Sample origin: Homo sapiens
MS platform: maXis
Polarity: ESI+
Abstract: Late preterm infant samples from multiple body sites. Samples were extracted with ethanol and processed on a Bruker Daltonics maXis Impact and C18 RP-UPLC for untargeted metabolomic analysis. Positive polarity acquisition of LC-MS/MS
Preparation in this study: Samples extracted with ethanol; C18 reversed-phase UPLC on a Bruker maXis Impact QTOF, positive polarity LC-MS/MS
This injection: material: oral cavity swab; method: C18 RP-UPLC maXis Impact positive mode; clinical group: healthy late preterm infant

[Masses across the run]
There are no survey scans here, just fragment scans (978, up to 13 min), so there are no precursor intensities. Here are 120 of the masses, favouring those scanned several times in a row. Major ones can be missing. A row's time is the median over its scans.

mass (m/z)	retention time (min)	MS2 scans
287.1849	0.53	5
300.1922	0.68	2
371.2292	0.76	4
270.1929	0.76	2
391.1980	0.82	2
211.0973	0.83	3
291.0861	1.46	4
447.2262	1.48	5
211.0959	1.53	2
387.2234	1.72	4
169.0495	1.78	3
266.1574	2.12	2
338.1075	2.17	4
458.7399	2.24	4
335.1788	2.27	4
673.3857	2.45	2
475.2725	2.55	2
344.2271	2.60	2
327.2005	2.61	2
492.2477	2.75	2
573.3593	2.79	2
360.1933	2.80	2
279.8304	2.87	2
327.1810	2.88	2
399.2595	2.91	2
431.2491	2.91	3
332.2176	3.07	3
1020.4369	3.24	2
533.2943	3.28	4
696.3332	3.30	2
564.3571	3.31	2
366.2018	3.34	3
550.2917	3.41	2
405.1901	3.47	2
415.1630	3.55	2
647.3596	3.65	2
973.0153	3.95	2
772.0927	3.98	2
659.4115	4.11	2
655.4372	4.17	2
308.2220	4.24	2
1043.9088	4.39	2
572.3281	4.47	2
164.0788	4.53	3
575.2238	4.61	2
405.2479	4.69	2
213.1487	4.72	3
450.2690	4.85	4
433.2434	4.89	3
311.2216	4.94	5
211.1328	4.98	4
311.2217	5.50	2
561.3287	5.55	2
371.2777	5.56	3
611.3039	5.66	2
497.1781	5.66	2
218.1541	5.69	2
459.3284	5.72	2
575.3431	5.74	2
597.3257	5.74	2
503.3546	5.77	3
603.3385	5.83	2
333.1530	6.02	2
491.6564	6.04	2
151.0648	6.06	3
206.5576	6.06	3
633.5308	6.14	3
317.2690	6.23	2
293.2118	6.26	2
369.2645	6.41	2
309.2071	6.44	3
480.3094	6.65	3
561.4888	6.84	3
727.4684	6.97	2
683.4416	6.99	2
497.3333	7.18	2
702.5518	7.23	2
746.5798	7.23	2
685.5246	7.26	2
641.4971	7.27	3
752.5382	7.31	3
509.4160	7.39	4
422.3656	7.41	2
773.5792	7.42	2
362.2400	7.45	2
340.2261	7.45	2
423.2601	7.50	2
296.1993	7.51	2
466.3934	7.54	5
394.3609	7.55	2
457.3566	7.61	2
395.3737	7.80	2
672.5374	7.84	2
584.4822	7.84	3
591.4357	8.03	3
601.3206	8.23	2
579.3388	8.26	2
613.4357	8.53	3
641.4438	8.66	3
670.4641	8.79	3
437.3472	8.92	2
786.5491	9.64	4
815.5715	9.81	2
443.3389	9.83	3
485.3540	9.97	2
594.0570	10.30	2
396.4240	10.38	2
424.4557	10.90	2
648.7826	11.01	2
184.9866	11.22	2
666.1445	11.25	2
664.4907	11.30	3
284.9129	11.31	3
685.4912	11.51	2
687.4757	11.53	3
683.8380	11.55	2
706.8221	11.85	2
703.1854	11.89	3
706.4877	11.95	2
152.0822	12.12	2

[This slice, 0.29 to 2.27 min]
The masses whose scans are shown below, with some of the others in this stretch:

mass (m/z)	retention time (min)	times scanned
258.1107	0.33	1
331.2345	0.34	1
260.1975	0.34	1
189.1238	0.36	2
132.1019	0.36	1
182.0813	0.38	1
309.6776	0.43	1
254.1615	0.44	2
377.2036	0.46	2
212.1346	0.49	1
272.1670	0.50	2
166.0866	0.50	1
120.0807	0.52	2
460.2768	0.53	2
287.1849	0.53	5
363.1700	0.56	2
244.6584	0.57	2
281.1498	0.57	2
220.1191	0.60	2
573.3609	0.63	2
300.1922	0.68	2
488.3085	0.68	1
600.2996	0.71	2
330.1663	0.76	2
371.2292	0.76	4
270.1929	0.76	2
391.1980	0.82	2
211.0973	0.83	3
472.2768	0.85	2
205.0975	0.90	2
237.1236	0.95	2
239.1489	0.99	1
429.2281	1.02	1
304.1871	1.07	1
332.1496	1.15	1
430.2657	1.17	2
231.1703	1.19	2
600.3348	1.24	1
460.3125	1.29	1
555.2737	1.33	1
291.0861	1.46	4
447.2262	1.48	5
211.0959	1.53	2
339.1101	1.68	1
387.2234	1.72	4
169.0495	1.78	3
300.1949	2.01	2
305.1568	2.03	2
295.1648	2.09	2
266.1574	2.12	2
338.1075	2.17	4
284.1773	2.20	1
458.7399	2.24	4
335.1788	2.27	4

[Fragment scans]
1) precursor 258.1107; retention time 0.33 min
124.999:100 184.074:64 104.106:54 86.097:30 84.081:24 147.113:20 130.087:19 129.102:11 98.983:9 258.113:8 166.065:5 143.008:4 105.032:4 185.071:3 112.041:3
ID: Ion formula C8H21NO6P+; adduct and structure open.
Peak assignments:
  258.113 precursor
  184.074 C5H15NO4P+ (C3H6O2 lost)
  130.087 C6H12NO2+
  124.999 C2H6O4P+ (C6H15NO2 lost)
  104.106 C5H14NO+ (C3H7O5P lost)
  98.983 H4O4P+ (C8H17NO2 lost)
  86.097 C5H12N+ (C3H9O6P lost)
  84.081 C5H10N+

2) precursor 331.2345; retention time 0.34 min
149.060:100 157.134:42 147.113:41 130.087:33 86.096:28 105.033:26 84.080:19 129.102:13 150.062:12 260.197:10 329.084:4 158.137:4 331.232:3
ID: Likely formula C15H30N4O4 ([M+H]+, ion C15H31N4O4+). Class: Polypeptides.
Candidates for C15H30N4O4 [M+H]+, with the chance of each:
  alanylisoleucyllysine, CCC(C)C(NC(=O)C(C)N)C(=O)NC(CCCCN)C(=O)O: 0.09
  alanylleucyllysine, CC(C)CC(NC(=O)C(C)N)C(=O)NC(CCCCN)C(=O)O: 0.05
  none of these: 0.86
Peak assignments:
  331.232 precursor
  260.197 C12H26N3O3+ (C3H5NO lost)
  157.134 C8H17N2O+ (C7H14N2O3 lost)
  149.060 C9H9O2+
  147.113 C6H15N2O2+ (C9H16N2O2 lost)
  130.087 C6H12NO2+
  129.102 C6H13N2O+
  105.033 C7H5O+
  86.096 C5H12N+
  84.080 C5H10N+

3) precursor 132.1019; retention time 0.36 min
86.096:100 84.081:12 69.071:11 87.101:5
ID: Likely formula C6H13NO2 ([M+H]+, ion C6H14NO2+).
Candidates for C6H13NO2 [M+H]+, with the chance of each:
  Leucine, CC(C)CC(N)C(=O)O: 0.21
  Isoleucine, CCC(C)C(N)C(=O)O: 0.07
  N-Methylvaline, CNC(C(=O)O)C(C)C: 0.04
  none of these: 0.68
Peak assignments:
  86.096 C5H12N+ (CH2O2 lost)
  84.081 C5H10N+ (CH4O2 lost)
  69.071 C5H9+ (CH5NO2 lost)

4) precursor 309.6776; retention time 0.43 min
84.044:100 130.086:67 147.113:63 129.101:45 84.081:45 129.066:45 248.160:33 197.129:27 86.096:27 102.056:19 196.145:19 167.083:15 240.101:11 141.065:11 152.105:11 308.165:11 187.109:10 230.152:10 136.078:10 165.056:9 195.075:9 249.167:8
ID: Fragments with one fitting formula: 102.056 C4H8NO2+, 86.096 C5H12N+, 84.081 C5H10N+, 84.044 C4H6NO+. Possible markers: 86.096 (leucine or isoleucine immonium), 84.081 (lysine or pipecolate immonium), 84.044 (glutamate or glutamine fragment).

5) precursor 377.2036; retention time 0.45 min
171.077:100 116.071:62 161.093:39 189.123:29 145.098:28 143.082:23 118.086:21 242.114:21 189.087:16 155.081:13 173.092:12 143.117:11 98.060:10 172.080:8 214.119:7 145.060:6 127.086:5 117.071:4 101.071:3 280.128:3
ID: Likely formula C15H28N4O7 ([M+H]+, ion C15H29N4O7+).
Candidates for C15H28N4O7 [M+H]+, with the chance of each:
  CC(NC(=O)C(NC(=O)C(N)CO)C(C)O)C(=O)NC(C(=O)O)C(C)C (in silico): 0.20
  none of these: 0.80
Peak assignments:
  242.114 C10H16N3O4+ (C5H13NO3 lost)
  214.119 C9H16N3O3+ (C6H13NO4 lost)
  189.123 C8H17N2O3+ (C7H12N2O4 lost)
  189.087 C7H13N2O4+ (C8H16N2O3 lost)
  173.092 C7H13N2O3+
  171.077 C7H11N2O3+
  161.093 C6H13N2O3+
  155.081 C7H11N2O2+
  145.098 C6H13N2O2+
  145.060 C5H9N2O3+
  143.117 C7H15N2O+
  143.082 C6H11N2O2+
  127.086 C6H11N2O+
  118.086 C5H12NO2+
  116.071 C5H10NO2+
  98.060 C5H8NO+

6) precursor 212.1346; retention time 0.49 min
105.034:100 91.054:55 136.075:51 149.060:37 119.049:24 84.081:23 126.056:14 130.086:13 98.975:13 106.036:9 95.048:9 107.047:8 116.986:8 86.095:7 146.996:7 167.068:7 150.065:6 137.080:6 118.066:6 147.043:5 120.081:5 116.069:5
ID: Fragments with one fitting formula: 86.095 C5H12N+.

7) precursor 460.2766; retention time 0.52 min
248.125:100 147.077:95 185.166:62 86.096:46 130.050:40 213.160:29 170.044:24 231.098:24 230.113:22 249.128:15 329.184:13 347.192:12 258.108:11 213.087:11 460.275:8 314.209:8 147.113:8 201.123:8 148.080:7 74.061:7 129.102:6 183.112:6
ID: Likely formula C20H37N5O7 ([M+H]+, ion C20H38N5O7+).
Peak assignments:
  460.275 precursor
  347.192 C14H27N4O6+ (C6H11NO lost)
  314.209 C15H28N3O4+ (C5H10N2O3 lost)
  258.108 C10H16N3O5+
  231.098 C9H15N2O5+
  230.113 C9H16N3O4+
  213.160 C11H21N2O2+
  213.087 C9H13N2O4+
  201.123 C9H17N2O3+
  185.166 C10H21N2O+
  183.112 C9H15N2O2+
  147.113 C6H15N2O2+
  147.077 C5H11N2O3+
  130.050 C5H8NO3+
  129.102 C6H13N2O+
  86.096 C5H12N+
  74.061 C3H8NO+

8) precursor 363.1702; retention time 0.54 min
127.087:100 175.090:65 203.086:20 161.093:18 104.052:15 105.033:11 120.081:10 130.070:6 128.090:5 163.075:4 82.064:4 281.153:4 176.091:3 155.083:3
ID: Likely formula C14H26N4O5S ([M+H]+, ion C14H27N4O5S+).
Candidates for C14H26N4O5S [M+H]+, with the chance of each:
  CSCCC(NC(=O)C(C)N)C(=O)NC(C)C(=O)NC(C)C(=O)O (in silico): 0.16
  none of these: 0.84
Peak assignments:
  281.153 C11H25N2O4S+ (C3H2N2O lost)
  203.086 C8H15N2O2S+ (C6H12N2O3 lost)
  175.090 C7H15N2OS+ (C7H12N2O4 lost)
  163.075 C10H11O2+
  161.093 C6H13N2O3+
  130.070 C6H12NS+
  127.087 C6H11N2O+
  120.081 C8H10N+
  105.033 C7H5O+
  104.052 C4H10NS+
  82.064 C5H8N+

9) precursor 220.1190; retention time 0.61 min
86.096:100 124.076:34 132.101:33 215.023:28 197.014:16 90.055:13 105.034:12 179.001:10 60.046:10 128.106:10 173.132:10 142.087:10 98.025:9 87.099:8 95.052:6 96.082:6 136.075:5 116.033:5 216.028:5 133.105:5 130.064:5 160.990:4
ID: [M+H]+ of C9H17NO5, probably pantothenic acid, CC(C)(CO)C(O)C(=O)NCCC(=O)O. Class: Organooxygen compounds. A better scan would help confirm this.
Candidates for C9H17NO5 [M+H]+, with the chance of each:
  pantothenic acid, CC(C)(CO)C(O)C(=O)NCCC(=O)O: 0.84
  none of these: 0.16
Peak assignments:
  142.087 C7H12NO2+ (C2H6O3 lost)
  136.075 C8H10NO+
  132.101 C6H14NO2+ (C3H4O3 lost)
  130.064 C9H8N+
  128.106 C7H14NO+ (C2H4O4 lost)
  124.076 C7H10NO+
  116.033 C4H6NO3+ (piece *C(=O)NCCC(=O)O)
  105.034 C7H5O+
  98.025 C4H4NO2+
  96.082 C6H10N+ (C3H8O5 lost)
  90.055 C3H8NO2+ (C6H10O3 lost)
  86.096 C5H12N+ (C4H6O5 lost)

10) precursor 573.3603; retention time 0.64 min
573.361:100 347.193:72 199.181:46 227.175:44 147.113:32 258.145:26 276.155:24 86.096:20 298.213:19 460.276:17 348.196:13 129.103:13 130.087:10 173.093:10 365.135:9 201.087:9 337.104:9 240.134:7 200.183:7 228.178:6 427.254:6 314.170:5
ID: Likely formula C26H48N6O8 ([M+H]+, ion C26H49N6O8+). Class: Carboxylic acids and derivatives.
Candidates for C26H48N6O8 [M+H]+, with the chance of each:
  CCC(C)C(N)C(=O)NC(C(=O)NC(C)C(=O)NC(CCC(=O)O)C(=O)NC(CCCCN)C(=O)O)C(C)CC: 0.47
  none of these: 0.53
Peak assignments:
  573.361 precursor
  347.193 C14H27N4O6+
  298.213 C15H28N3O3+
  276.155 C11H22N3O5+
  258.145 C11H20N3O4+
  240.134 C11H18N3O3+
  227.175 C12H23N2O2+
  199.181 C11H23N2O+
  173.093 C7H13N2O3+
  147.113 C6H15N2O2+
  130.087 C6H12NO2+
  129.103 C6H13N2O+
  86.096 C5H12N+

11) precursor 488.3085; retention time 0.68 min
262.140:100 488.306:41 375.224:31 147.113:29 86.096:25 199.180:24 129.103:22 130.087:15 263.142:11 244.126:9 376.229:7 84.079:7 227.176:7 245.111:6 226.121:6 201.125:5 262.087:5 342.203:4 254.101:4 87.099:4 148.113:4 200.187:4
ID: Likely formula C22H41N5O7 ([M+H]+, ion C22H42N5O7+).
Peak assignments:
  488.306 precursor
  262.140 C10H20N3O5+
  262.087 C17H12NO2+
  244.126 C5H18N5O6+
  227.176 C12H23N2O2+
  199.180 C11H23N2O+
  147.113 C6H15N2O2+
  130.087 C6H12NO2+
  129.103 C6H13N2O+
  86.096 C5H12N+
  84.079 C5H10N+

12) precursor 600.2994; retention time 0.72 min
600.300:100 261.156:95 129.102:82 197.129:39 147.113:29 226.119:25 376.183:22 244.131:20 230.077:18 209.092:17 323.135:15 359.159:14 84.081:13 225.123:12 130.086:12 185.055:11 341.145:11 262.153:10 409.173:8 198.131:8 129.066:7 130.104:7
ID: Likely formula C25H41N7O10 ([M+H]+, ion C25H42N7O10+). Class: Peptidomimetics.
Candidates for C25H41N7O10 [M+H]+, with the chance of each:
  CCC(C)C(NC(=O)C1CCC(=O)N1)C(=O)NC(CC(=O)O)C(=O)NC(CC(N)=O)C(=O)NC(CCCCN)C(=O)O (in silico): 0.15
  none of these: 0.85
Peak assignments:
  600.300 precursor
  359.159 C19H23N2O5+
  261.156 C10H21N4O4+
  226.119 C10H16N3O3+
  225.123 C11H17N2O3+
  209.092 C10H13N2O3+
  197.129 C10H17N2O2+
  185.055 C7H9N2O4+
  147.113 C6H15N2O2+
  130.086 C6H12NO2+
  129.102 C6H13N2O+
  129.066 C5H9N2O2+
  84.081 C5H10N+

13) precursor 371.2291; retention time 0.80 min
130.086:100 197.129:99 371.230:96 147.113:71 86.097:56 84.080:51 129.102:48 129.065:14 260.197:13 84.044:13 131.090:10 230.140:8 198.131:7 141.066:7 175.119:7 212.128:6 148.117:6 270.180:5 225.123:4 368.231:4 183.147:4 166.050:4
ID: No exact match. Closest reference: PyroGlu-Pro-Lys, NCCCCC(NC(=O)C1CCCN1C(=O)C1CCC(=O)N1)C(=O)O ([M+H]+ 355.1976), shifted by +16.0313 (+CH4). That gives C17H30N4O5 ([M+H]+). The scaffold is a hypothesis.
Peak assignments:
  371.230 precursor
  260.197 C12H26N3O3+ (C5H5NO2 lost)
  225.123 C11H17N2O3+ (C6H14N2O2 lost)
  197.129 C10H17N2O2+ (C7H14N2O3 lost)
  147.113 C6H15N2O2+
  130.086 C6H12NO2+
  129.102 C6H13N2O+
  86.097 C5H12N+
  84.080 C5H10N+
  84.044 C4H6NO+

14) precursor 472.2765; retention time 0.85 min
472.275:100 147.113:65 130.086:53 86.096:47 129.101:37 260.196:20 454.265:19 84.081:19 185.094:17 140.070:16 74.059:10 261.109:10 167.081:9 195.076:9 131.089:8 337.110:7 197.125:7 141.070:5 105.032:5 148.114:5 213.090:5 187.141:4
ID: Likely formula C21H37N5O7 ([M+H]+, ion C21H38N5O7+). Class: Polypeptides.
Candidates for C21H37N5O7 [M+H]+, with the chance of each:
  CCC(C)C(NC(=O)C(CC(=O)O)NC(=O)C1CCCN1)C(=O)NC(CCCCN)C(=O)O (in silico): 0.07
  CC(C)CC(NC(=O)C(CC(=O)O)NC(=O)C1CCCN1)C(=O)NC(CCCCN)C(=O)O (in silico): 0.04
  none of these: 0.89
Peak assignments:
  472.275 precursor
  454.265 C21H36N5O6+ (H2O lost)
  261.109 C10H17N2O6+
  260.196 C12H26N3O3+
  213.090 C14H13O2+
  197.125 C5H17N4O4+
  195.076 C9H11N2O3+
  167.081 C8H11N2O2+
  147.113 C6H15N2O2+
  141.070 C11H9+
  140.070 C7H10NO2+
  130.086 C6H12NO2+
  86.096 C5H12N+
  84.081 C5H10N+
  74.059 C3H8NO+

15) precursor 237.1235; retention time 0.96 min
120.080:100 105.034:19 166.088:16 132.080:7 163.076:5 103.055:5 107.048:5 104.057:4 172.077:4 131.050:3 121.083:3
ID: Likely formula C12H16N2O3 ([M+H]+, ion C12H17N2O3+). Class: Carboxylic acids and derivatives.
Candidates for C12H16N2O3 [M+H]+, with the chance of each:
  2-(ethylcarbamoylamino)-3-phenylpropanoic acid, CCNC(=O)NC(Cc1ccccc1)C(=O)O: 0.14
  Ala-phe, CC(N)C(=O)NC(Cc1ccccc1)C(=O)O: 0.11
  beta-Ala-Phe, NCCC(=O)NC(Cc1ccccc1)C(=O)O: 0.05
  none of these: 0.70
Peak assignments:
  172.077 C11H10NO+
  163.076 C10H11O2+ (C2H6N2O lost)
  132.080 C9H10N+ (C3H7NO3 lost)
  120.080 C8H10N+ (C4H7NO3 lost)
  107.048 C7H7O+ (C5H10N2O2 lost)
  105.034 C7H5O+ (C5H12N2O2 lost)
  103.055 C8H7+ (C4H10N2O3 lost)

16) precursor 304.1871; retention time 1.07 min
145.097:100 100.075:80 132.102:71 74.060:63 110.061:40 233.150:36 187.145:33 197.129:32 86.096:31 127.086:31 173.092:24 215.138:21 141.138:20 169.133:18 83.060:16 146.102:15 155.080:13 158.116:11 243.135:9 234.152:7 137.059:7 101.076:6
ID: Tentative formulas, best first: C13H26N3O5+, score 0.87. If right, neutral C13H25N3O5, [M+H]+. If C13H26N3O5+: fragments: 243.135 C11H19N2O4+, 233.150 C10H21N2O4+, 215.138 C10H19N2O3+, 197.129 C10H17N2O2+, 187.145 C9H19N2O2+, 173.092 C7H13N2O3+, 169.133 C9H17N2O+, 158.116 C8H16NO2+, 155.080 C7H11N2O2+, 145.097 C6H13N2O2+, 141.138 C8H17N2+, 137.059 C8H9O2+, 132.102 C6H14NO2+, 127.086 C6H11N2O+, 110.061 C6H8NO+, 100.075 C5H10NO+, 86.096 C5H12N+, 83.060 C4H7N2+, 74.060 C3H8NO+.

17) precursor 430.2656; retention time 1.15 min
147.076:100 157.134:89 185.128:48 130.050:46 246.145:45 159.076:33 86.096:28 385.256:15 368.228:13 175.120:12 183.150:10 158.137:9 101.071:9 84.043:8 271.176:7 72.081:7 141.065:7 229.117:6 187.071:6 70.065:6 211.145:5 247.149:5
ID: Likely formula C19H35N5O6 ([M+H]+, ion C19H36N5O6+). Class: Polypeptides.
Candidates for C19H35N5O6 [M+H]+, with the chance of each:
  CCC(C)C(NC(=O)C(C)N)C(=O)NC(C(=O)NC(CCC(N)=O)C(=O)O)C(C)C (in silico): 0.06
  CC(C)CC(NC(=O)C(C)N)C(=O)NC(C(=O)NC(CCC(N)=O)C(=O)O)C(C)C (in silico): 0.04
  none of these: 0.90
Peak assignments:
  368.228 C17H30N5O4+ (C2H6O2 lost)
  271.176 C12H23N4O3+ (C7H13NO3 lost)
  246.145 C10H20N3O4+ (C9H16N2O2 lost)
  229.117 C10H17N2O4+
  211.145 C11H19N2O2+
  187.071 C7H11N2O4+
  185.128 C9H17N2O2+
  183.150 C10H19N2O+
  175.120 C6H15N4O2+
  159.076 C6H11N2O3+
  157.134 C8H17N2O+
  147.076 C5H11N2O3+
  141.065 C6H9N2O2+
  130.050 C5H8NO3+
  101.071 C4H9N2O+
  86.096 C5H12N+
  72.081 C4H10N+
  70.065 C4H8N+

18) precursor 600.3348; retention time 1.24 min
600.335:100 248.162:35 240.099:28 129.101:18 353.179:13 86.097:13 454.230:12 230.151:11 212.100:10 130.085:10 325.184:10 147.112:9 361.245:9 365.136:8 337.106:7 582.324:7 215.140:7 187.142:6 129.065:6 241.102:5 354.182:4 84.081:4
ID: Losses from the precursor: H2O to 582.324. Fragments with one fitting formula: 86.097 C5H12N+, 84.081 C5H10N+. Possible markers: 86.097 (leucine or isoleucine immonium).

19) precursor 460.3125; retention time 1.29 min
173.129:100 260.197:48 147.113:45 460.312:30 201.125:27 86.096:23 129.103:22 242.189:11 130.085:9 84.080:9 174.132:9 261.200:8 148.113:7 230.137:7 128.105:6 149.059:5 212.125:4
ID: Likely formula C21H41N5O6 ([M+H]+, ion C21H42N5O6+). Class: Polypeptides.
Candidates for C21H41N5O6 [M+H]+, with the chance of each:
  CC(C)CC(NC(=O)C(NC(=O)C(N)C(C)O)C(C)C)C(=O)NC(CCCCN)C(=O)O (in silico): 0.07
  CCC(C)C(NC(=O)C(NC(=O)C(N)C(C)O)C(C)C)C(=O)NC(CCCCN)C(=O)O (in silico): 0.03
  none of these: 0.90
Peak assignments:
  460.312 precursor
  260.197 C12H26N3O3+
  242.189 C17H24N+
  230.137 C11H20NO4+
  212.125 C6H18N3O5+
  201.125 C9H17N2O3+
  173.129 C8H17N2O2+
  149.059 C9H9O2+
  148.113 C10H14N+
  147.113 C6H15N2O2+
  130.085 C6H12NO2+
  129.103 C6H13N2O+
  86.096 C5H12N+
  84.080 C5H10N+

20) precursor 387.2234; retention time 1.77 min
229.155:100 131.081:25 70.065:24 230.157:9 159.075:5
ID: Likely formula C17H30N4O6 ([M+H]+, ion C17H31N4O6+). Class: Polypeptides.
Candidates for C17H30N4O6 [M+H]+, with the chance of each:
  CC(C)CC(NC(=O)C1CCCN1C(=O)C(C)NC(=O)C(N)CO)C(=O)O (in silico): 0.05
  CCC(C)C(NC(=O)C1CCCN1C(=O)C(C)NC(=O)C(N)CO)C(=O)O (in silico): 0.05
  none of these: 0.90
Peak assignments:
  229.155 C11H21N2O3+ (C6H10N2O3 lost)
  159.075 C6H11N2O3+
  131.081 C5H11N2O2+
  70.065 C4H8N+

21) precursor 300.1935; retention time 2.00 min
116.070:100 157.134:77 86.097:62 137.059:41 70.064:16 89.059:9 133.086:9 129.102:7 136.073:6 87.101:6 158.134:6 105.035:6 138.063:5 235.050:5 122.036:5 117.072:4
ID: Likely formula C14H25N3O4 ([M+H]+, ion C14H26N3O4+). Class: Carboxylic acids and derivatives.
Candidates for C14H25N3O4 [M+H]+, with the chance of each:
  Ala-Ile-Pro, CCC(C)C(NC(=O)C(C)N)C(=O)N1CCCC1C(=O)O: 0.11
  Ala-Leu-Pro, CC(C)CC(NC(=O)C(C)N)C(=O)N1CCCC1C(=O)O: 0.09
  none of these: 0.80
Peak assignments:
  157.134 C8H17N2O+ (C6H9NO3 lost)
  137.059 C8H9O2+ (C6H17N3O2 lost)
  129.102 C6H13N2O+ (C8H13NO3 lost)
  122.036 C5H4N3O+
  116.070 C5H10NO2+ (C9H16N2O2 lost)
  86.097 C5H12N+
  70.064 C4H8N+

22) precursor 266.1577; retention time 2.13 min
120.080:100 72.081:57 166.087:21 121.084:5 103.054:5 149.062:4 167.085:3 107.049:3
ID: Likely formula C14H20N2O3 ([M+H]+, ion C14H21N2O3+). What was isolated is the M+1 isotope of that ion.

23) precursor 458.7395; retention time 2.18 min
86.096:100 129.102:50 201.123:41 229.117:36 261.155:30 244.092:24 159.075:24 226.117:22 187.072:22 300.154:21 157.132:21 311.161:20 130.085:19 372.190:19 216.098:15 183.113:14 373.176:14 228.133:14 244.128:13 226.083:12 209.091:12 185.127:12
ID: Fragments with one fitting formula: 86.096 C5H12N+. Possible markers: 86.096 (leucine or isoleucine immonium).

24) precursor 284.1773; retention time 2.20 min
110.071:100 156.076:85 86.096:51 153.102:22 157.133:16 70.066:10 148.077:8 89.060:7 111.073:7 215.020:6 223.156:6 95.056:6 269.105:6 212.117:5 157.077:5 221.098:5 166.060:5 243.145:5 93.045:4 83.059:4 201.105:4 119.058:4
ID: Fragments with one fitting formula: 86.096 C5H12N+, 70.066 C4H8N+. Possible markers: 86.096 (leucine or isoleucine immonium).

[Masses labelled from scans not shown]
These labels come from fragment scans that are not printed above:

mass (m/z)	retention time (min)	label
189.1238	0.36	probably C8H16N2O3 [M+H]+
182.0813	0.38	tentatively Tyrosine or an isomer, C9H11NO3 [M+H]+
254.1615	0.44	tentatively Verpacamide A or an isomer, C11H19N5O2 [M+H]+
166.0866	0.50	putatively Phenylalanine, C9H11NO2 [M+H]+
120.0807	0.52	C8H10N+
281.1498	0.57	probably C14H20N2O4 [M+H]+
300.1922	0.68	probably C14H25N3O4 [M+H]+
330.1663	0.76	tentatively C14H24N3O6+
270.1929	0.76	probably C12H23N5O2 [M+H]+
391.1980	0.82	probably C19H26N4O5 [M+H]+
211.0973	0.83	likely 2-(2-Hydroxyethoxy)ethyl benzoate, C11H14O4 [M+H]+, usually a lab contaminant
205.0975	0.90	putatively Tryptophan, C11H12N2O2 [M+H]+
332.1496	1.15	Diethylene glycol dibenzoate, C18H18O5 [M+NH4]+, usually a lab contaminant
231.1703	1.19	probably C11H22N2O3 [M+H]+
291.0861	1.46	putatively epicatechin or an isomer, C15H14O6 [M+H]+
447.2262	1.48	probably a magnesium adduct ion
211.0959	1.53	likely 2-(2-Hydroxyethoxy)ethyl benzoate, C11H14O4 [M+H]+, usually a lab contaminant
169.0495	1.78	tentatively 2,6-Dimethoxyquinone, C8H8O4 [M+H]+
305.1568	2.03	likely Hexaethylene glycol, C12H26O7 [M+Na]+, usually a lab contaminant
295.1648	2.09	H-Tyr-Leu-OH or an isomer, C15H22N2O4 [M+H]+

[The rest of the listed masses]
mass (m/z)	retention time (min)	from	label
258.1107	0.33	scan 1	C8H21NO6P+
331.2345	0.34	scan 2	probably C15H30N4O4 [M+H]+
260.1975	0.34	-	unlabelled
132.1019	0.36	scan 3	probably C6H13NO2 [M+H]+
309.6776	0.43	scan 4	unlabelled
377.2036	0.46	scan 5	probably C15H28N4O7 [M+H]+
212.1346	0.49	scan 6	unlabelled
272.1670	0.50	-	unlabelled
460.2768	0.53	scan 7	probably C20H37N5O7 [M+H]+
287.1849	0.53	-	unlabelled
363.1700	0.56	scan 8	probably C14H26N4O5S [M+H]+
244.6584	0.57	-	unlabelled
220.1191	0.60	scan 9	likely pantothenic acid, C9H17NO5 [M+H]+
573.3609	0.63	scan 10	probably C26H48N6O8 [M+H]+
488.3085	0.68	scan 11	probably C22H41N5O7 [M+H]+
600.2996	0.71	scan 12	probably C25H41N7O10 [M+H]+
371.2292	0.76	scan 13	probably C17H30N4O5 [M+H]+
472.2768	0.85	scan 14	probably C21H37N5O7 [M+H]+
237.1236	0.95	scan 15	probably C12H16N2O3 [M+H]+
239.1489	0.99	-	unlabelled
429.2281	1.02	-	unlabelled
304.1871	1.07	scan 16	unlabelled
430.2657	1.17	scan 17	probably C19H35N5O6 [M+H]+
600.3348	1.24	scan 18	unlabelled
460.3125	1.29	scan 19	probably C21H41N5O6 [M+H]+
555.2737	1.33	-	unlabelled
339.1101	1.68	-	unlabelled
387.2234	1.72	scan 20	probably C17H30N4O6 [M+H]+
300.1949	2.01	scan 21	probably C14H25N3O4 [M+H]+
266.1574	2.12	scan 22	perhaps an isotope peak of C14H21N2O3+
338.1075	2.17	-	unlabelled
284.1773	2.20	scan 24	unlabelled
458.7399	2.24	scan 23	unlabelled
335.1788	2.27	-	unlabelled